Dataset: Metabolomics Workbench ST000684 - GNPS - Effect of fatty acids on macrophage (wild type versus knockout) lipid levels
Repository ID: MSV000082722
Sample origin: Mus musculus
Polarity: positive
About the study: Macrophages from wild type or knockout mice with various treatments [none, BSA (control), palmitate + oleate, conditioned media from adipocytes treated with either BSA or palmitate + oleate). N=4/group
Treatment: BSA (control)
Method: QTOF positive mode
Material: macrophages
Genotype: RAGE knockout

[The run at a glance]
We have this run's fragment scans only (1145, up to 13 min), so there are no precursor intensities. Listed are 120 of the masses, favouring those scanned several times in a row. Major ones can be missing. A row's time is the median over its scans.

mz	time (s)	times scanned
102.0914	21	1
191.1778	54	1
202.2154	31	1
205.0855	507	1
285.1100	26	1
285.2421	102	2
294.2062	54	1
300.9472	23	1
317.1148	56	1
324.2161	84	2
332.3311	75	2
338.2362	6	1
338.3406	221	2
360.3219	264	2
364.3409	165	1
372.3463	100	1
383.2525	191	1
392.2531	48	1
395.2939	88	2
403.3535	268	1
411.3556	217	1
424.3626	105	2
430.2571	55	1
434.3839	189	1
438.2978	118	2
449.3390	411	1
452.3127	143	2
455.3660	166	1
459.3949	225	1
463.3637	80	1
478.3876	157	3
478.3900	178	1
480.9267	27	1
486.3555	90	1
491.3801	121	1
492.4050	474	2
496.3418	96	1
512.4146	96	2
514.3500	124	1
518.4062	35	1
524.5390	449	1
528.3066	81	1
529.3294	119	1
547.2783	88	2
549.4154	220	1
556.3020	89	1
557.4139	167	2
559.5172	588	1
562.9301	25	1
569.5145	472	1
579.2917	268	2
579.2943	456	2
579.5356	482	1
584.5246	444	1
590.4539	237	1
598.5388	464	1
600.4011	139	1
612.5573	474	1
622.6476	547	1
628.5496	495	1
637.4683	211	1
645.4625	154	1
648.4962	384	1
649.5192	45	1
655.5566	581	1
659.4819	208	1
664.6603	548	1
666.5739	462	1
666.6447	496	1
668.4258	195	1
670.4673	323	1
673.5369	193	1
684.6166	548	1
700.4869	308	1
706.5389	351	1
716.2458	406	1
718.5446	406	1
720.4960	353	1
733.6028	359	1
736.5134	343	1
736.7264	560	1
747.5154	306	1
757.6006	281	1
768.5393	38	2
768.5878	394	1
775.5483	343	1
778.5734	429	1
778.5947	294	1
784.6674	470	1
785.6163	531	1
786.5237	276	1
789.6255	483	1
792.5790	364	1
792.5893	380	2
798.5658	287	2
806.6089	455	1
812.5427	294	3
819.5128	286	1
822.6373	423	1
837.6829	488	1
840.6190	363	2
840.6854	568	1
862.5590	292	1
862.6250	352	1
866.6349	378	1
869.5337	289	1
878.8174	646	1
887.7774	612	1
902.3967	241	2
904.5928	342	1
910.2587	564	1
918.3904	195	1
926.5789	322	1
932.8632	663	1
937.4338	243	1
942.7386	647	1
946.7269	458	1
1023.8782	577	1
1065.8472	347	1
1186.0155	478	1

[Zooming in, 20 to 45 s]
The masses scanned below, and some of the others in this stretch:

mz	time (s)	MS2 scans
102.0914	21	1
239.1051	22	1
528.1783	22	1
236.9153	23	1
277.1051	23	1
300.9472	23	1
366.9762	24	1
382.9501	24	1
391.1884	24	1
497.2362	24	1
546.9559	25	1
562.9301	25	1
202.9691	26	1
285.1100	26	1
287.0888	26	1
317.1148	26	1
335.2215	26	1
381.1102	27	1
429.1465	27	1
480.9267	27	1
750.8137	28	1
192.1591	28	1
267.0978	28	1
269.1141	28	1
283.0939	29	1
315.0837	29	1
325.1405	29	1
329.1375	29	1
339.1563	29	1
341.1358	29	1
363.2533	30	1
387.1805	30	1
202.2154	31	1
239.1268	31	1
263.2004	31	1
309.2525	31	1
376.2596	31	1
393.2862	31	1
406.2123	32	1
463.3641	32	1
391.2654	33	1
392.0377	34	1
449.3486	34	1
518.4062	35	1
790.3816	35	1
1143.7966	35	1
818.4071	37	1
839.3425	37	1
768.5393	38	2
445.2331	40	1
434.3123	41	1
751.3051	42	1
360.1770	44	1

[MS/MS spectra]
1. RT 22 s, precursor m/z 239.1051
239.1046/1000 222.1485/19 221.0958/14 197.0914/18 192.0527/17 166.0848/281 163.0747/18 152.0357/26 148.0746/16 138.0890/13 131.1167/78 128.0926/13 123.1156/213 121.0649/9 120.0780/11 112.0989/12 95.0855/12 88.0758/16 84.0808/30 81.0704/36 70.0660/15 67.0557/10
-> Best ion formula, uncertain: C8H19N2O4S+. This spectrum alone may not be enough to confirm it.

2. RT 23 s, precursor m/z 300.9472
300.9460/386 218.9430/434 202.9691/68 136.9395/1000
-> Reads as inorganic or metal-containing ion.

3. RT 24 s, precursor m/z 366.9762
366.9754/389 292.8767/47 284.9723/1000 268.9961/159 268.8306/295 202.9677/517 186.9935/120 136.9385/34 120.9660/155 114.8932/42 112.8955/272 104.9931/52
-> Reads as inorganic or metal-containing ion.

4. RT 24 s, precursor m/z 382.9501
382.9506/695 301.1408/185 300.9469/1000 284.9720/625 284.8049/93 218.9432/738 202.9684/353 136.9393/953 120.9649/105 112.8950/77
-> Reads as inorganic or metal-containing ion.

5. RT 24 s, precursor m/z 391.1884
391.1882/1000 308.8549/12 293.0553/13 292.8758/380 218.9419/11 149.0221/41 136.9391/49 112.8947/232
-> Best ion formula, uncertain: C20H32KO5+. This ion alone may not settle the call.

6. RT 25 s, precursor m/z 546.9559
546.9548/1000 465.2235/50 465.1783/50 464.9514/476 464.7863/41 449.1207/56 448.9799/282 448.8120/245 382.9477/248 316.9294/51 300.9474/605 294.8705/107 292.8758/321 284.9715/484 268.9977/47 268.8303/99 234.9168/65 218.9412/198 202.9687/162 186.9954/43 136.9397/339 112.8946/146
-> Reads as inorganic or metal-containing ion.

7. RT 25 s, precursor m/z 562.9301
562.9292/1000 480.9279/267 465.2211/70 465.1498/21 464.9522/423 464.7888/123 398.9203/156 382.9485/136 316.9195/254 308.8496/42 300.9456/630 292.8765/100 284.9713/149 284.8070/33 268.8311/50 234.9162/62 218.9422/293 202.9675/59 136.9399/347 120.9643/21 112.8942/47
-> Reads as inorganic or metal-containing ion.

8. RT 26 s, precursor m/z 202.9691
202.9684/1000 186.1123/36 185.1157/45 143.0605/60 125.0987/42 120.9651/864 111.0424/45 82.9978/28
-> Reads as salt cluster ion (C4H6O4Na2K+).

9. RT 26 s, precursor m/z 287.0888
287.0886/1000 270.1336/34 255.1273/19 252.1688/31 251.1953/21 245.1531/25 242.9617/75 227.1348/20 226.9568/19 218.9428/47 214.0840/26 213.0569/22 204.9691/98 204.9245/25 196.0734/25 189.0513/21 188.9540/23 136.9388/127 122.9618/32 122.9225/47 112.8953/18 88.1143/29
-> No confident match or formula.

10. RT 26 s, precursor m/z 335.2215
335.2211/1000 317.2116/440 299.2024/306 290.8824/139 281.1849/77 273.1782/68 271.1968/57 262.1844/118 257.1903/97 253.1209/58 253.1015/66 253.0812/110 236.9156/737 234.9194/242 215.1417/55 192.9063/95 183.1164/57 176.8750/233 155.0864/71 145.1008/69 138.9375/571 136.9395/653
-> Ion formula C20H31O4+; adduct and structure open. This scan alone may not settle the call.

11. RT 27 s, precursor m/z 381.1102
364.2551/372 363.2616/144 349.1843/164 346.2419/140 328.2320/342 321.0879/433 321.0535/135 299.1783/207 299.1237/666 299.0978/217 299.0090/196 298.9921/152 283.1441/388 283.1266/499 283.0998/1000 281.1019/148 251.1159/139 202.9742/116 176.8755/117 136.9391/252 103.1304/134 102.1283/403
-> Neutral losses: C2H4O2 to 321.0879. Small ions: 102.1283 C6H16N+.

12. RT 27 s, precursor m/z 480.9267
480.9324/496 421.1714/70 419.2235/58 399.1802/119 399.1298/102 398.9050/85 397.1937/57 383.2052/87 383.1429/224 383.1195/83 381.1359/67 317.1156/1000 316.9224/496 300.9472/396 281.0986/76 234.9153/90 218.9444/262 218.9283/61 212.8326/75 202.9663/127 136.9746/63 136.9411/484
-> Reads as inorganic or metal-containing ion. This scan alone may not settle the call.

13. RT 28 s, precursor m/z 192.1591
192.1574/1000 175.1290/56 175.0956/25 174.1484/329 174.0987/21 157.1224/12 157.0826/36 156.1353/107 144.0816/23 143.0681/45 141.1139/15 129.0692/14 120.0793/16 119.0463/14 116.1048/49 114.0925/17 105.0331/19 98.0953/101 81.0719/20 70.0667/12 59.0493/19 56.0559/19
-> [M+H]+ of C9H21NO3, probably Triisopropanolamine, CC(O)CN(CC(C)O)CC(C)O. Likely class: Organonitrogen compounds. This scan alone may not settle the call.
Chance of each structure for C9H21NO3 [M+H]+: Triisopropanolamine, CC(O)CN(CC(C)O)CC(C)O, p=82%; not listed, p=18%
Peaks: 59.0493 C3H7O+; 98.0953 C6H12N+; 174.1484 C9H20NO2+ loss of H2O; 192.1574 C9H22NO3+ (precursor)

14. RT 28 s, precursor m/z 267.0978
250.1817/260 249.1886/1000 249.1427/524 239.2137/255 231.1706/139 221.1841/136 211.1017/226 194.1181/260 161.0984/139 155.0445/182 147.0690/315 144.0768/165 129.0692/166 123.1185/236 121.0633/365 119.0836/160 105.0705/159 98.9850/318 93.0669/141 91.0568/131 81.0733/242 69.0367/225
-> Small ions: 155.0445 C6H7N2O3+, 129.0692 C10H9+, 105.0705 C8H9+.

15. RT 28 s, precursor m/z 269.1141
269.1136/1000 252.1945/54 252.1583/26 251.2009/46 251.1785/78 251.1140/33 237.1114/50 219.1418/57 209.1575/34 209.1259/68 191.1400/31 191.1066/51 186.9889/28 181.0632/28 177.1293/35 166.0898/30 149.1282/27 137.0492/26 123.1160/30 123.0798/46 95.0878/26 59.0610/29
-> Small ions: 123.1160 C9H15+, 59.0610 C2H7N2+.

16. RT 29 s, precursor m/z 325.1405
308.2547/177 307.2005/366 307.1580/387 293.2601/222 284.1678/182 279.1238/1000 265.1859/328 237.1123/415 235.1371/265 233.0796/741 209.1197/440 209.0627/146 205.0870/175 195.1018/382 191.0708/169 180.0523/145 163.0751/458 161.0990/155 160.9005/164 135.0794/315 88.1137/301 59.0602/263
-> Small ions: 59.0602 C2H7N2+.

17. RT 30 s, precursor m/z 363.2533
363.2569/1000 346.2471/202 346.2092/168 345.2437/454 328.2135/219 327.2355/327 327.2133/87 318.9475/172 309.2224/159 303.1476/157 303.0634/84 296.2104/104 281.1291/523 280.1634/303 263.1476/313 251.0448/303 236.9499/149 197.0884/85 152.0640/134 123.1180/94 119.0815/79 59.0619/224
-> Neutral losses: H2O + NH3 to 328.2135.

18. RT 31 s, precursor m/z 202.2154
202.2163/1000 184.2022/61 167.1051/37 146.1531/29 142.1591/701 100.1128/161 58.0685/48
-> Formula candidates: C12H28NO+ 0.33. Small ions: 142.1591 C9H20N+.

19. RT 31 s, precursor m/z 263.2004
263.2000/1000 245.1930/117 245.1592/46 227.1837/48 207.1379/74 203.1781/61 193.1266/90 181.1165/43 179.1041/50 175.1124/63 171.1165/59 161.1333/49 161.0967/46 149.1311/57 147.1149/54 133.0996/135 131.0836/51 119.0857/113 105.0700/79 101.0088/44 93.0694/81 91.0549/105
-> Ion formula C17H27O2+; adduct and structure open.

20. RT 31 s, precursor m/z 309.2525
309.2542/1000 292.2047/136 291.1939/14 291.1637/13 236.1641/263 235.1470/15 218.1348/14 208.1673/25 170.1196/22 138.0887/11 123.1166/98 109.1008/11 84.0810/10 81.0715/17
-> Best ion formula, uncertain: C18H33N2O2+. This scan alone may not settle the call.
Peaks: 109.1008 C8H13+; 123.1166 C9H15+; 236.1641 C14H22NO2+ loss of C4H11N; 309.2542 C18H33N2O2+ (precursor)

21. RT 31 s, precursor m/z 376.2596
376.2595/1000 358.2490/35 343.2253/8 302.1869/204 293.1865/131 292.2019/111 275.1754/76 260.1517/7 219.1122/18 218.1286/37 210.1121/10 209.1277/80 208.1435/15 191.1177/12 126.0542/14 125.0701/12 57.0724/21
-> [M+H]+ of C21H33N3O3; best candidate, uncertain: CC(C)(C)C(=O)Nc1cc(NC(=O)C(C)(C)C)cc(NC(=O)C(C)(C)C)c1. Likely class: Benzene and substituted derivatives.
Chance of each structure for C21H33N3O3 [M+H]+: CC(C)(C)C(=O)Nc1cc(NC(=O)C(C)(C)C)cc(NC(=O)C(C)(C)C)c1, p=70%; not listed, p=30%
Peaks: 125.0701 C6H9N2O+; 126.0542 C6H8NO2+; 191.1177 C11H15N2O+; 208.1435 C11H18N3O+; 209.1277 C11H17N2O2+; 210.1121 C11H16NO3+; 218.1286 C12H16N3O+; 219.1122 C12H15N2O2+; 275.1754 C16H23N2O2+; 292.2019 C16H26N3O2+ loss of C5H8O; 293.1865 C16H25N2O3+ loss of C5H9N; 358.2490 C21H32N3O2+ loss of H2O; 376.2595 C21H34N3O3+ (precursor)

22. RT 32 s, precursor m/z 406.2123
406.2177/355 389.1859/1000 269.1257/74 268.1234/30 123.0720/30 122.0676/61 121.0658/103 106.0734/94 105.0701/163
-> Neutral losses: NH3 to 389.1859. Small ions: 105.0701 C8H9+.

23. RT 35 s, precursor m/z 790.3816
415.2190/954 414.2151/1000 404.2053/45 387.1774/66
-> Best ion formula, uncertain: C44H56NO12+. This ion alone may not settle the call.
Peaks: 387.1774 C22H27O6+; 404.2053 C22H30NO6+; 414.2151 C28H30O3+•; 415.2190 C20H33NO8+•

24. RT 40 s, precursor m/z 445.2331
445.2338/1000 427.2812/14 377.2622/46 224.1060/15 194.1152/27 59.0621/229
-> Best ion formula, uncertain: C20H39NaO7P+. This spectrum alone may not be enough to confirm it.

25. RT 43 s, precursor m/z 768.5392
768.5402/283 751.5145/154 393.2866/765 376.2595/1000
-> [2M+NH4]+ of C21H33N3O3; best candidate, uncertain: CC(C)(C)C(=O)Nc1cc(NC(=O)C(C)(C)C)cc(NC(=O)C(C)(C)C)c1. This ion alone may not settle the call.

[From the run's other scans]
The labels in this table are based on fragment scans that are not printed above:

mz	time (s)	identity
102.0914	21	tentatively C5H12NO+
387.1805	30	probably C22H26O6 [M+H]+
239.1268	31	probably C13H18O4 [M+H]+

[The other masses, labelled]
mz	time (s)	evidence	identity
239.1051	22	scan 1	tentatively C8H19N2O4S+
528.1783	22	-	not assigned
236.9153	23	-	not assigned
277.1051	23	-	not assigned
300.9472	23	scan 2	probably an inorganic or metal-containing ion
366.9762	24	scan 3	probably an inorganic or metal-containing ion
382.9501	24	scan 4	probably an inorganic or metal-containing ion
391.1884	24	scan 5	tentatively C20H32KO5+
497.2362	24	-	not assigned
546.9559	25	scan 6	probably an inorganic or metal-containing ion
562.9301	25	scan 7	probably an inorganic or metal-containing ion
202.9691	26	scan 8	probably a salt cluster ion
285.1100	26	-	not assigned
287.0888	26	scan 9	not assigned
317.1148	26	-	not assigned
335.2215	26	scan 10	probably C20H31O4+
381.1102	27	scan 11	not assigned
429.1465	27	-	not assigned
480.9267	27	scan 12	probably an inorganic or metal-containing ion
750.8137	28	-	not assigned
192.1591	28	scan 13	likely Triisopropanolamine, C9H21NO3 [M+H]+, usually a lab contaminant
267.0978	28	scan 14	not assigned
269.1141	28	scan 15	not assigned
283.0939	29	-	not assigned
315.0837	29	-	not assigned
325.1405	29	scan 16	not assigned
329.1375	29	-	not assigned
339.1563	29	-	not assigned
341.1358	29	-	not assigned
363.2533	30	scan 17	not assigned
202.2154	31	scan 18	not assigned
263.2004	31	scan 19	probably C17H27O2+
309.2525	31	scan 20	tentatively C18H33N2O2+
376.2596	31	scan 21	tentatively CC(C)(C)C(=O)Nc1cc(NC(=O)C(C)(C)C)cc(NC(=O)C(C)(C)C)c1, C21H33N3O3 [M+H]+, usually a lab contaminant
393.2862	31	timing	probably [M+NH4]+ of the molecule that gives 376.2596 (C21H33N3O3), usually a lab contaminant
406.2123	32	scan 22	not assigned
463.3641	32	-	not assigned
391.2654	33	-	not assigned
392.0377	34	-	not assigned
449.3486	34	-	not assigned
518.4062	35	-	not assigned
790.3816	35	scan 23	tentatively C44H56NO12+
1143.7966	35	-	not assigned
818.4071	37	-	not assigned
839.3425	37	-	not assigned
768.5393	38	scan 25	tentatively CC(C)(C)C(=O)Nc1cc(NC(=O)C(C)(C)C)cc(NC(=O)C(C)(C)C)c1, C21H33N3O3 [2M+NH4]+, usually a lab contaminant
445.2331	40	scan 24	tentatively C20H39NaO7P+
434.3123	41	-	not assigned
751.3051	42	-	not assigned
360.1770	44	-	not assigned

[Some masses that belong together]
- At 31 s, 2 masses probably come from one molecule, tentatively CC(C)(C)C(=O)Nc1cc(NC(=O)C(C)(C)C)cc(NC(=O)C(C)(C)C)c1 (C21H33N3O3), usually a lab contaminant: 376.2596 [M+H]+ and 393.2862 [M+NH4]+.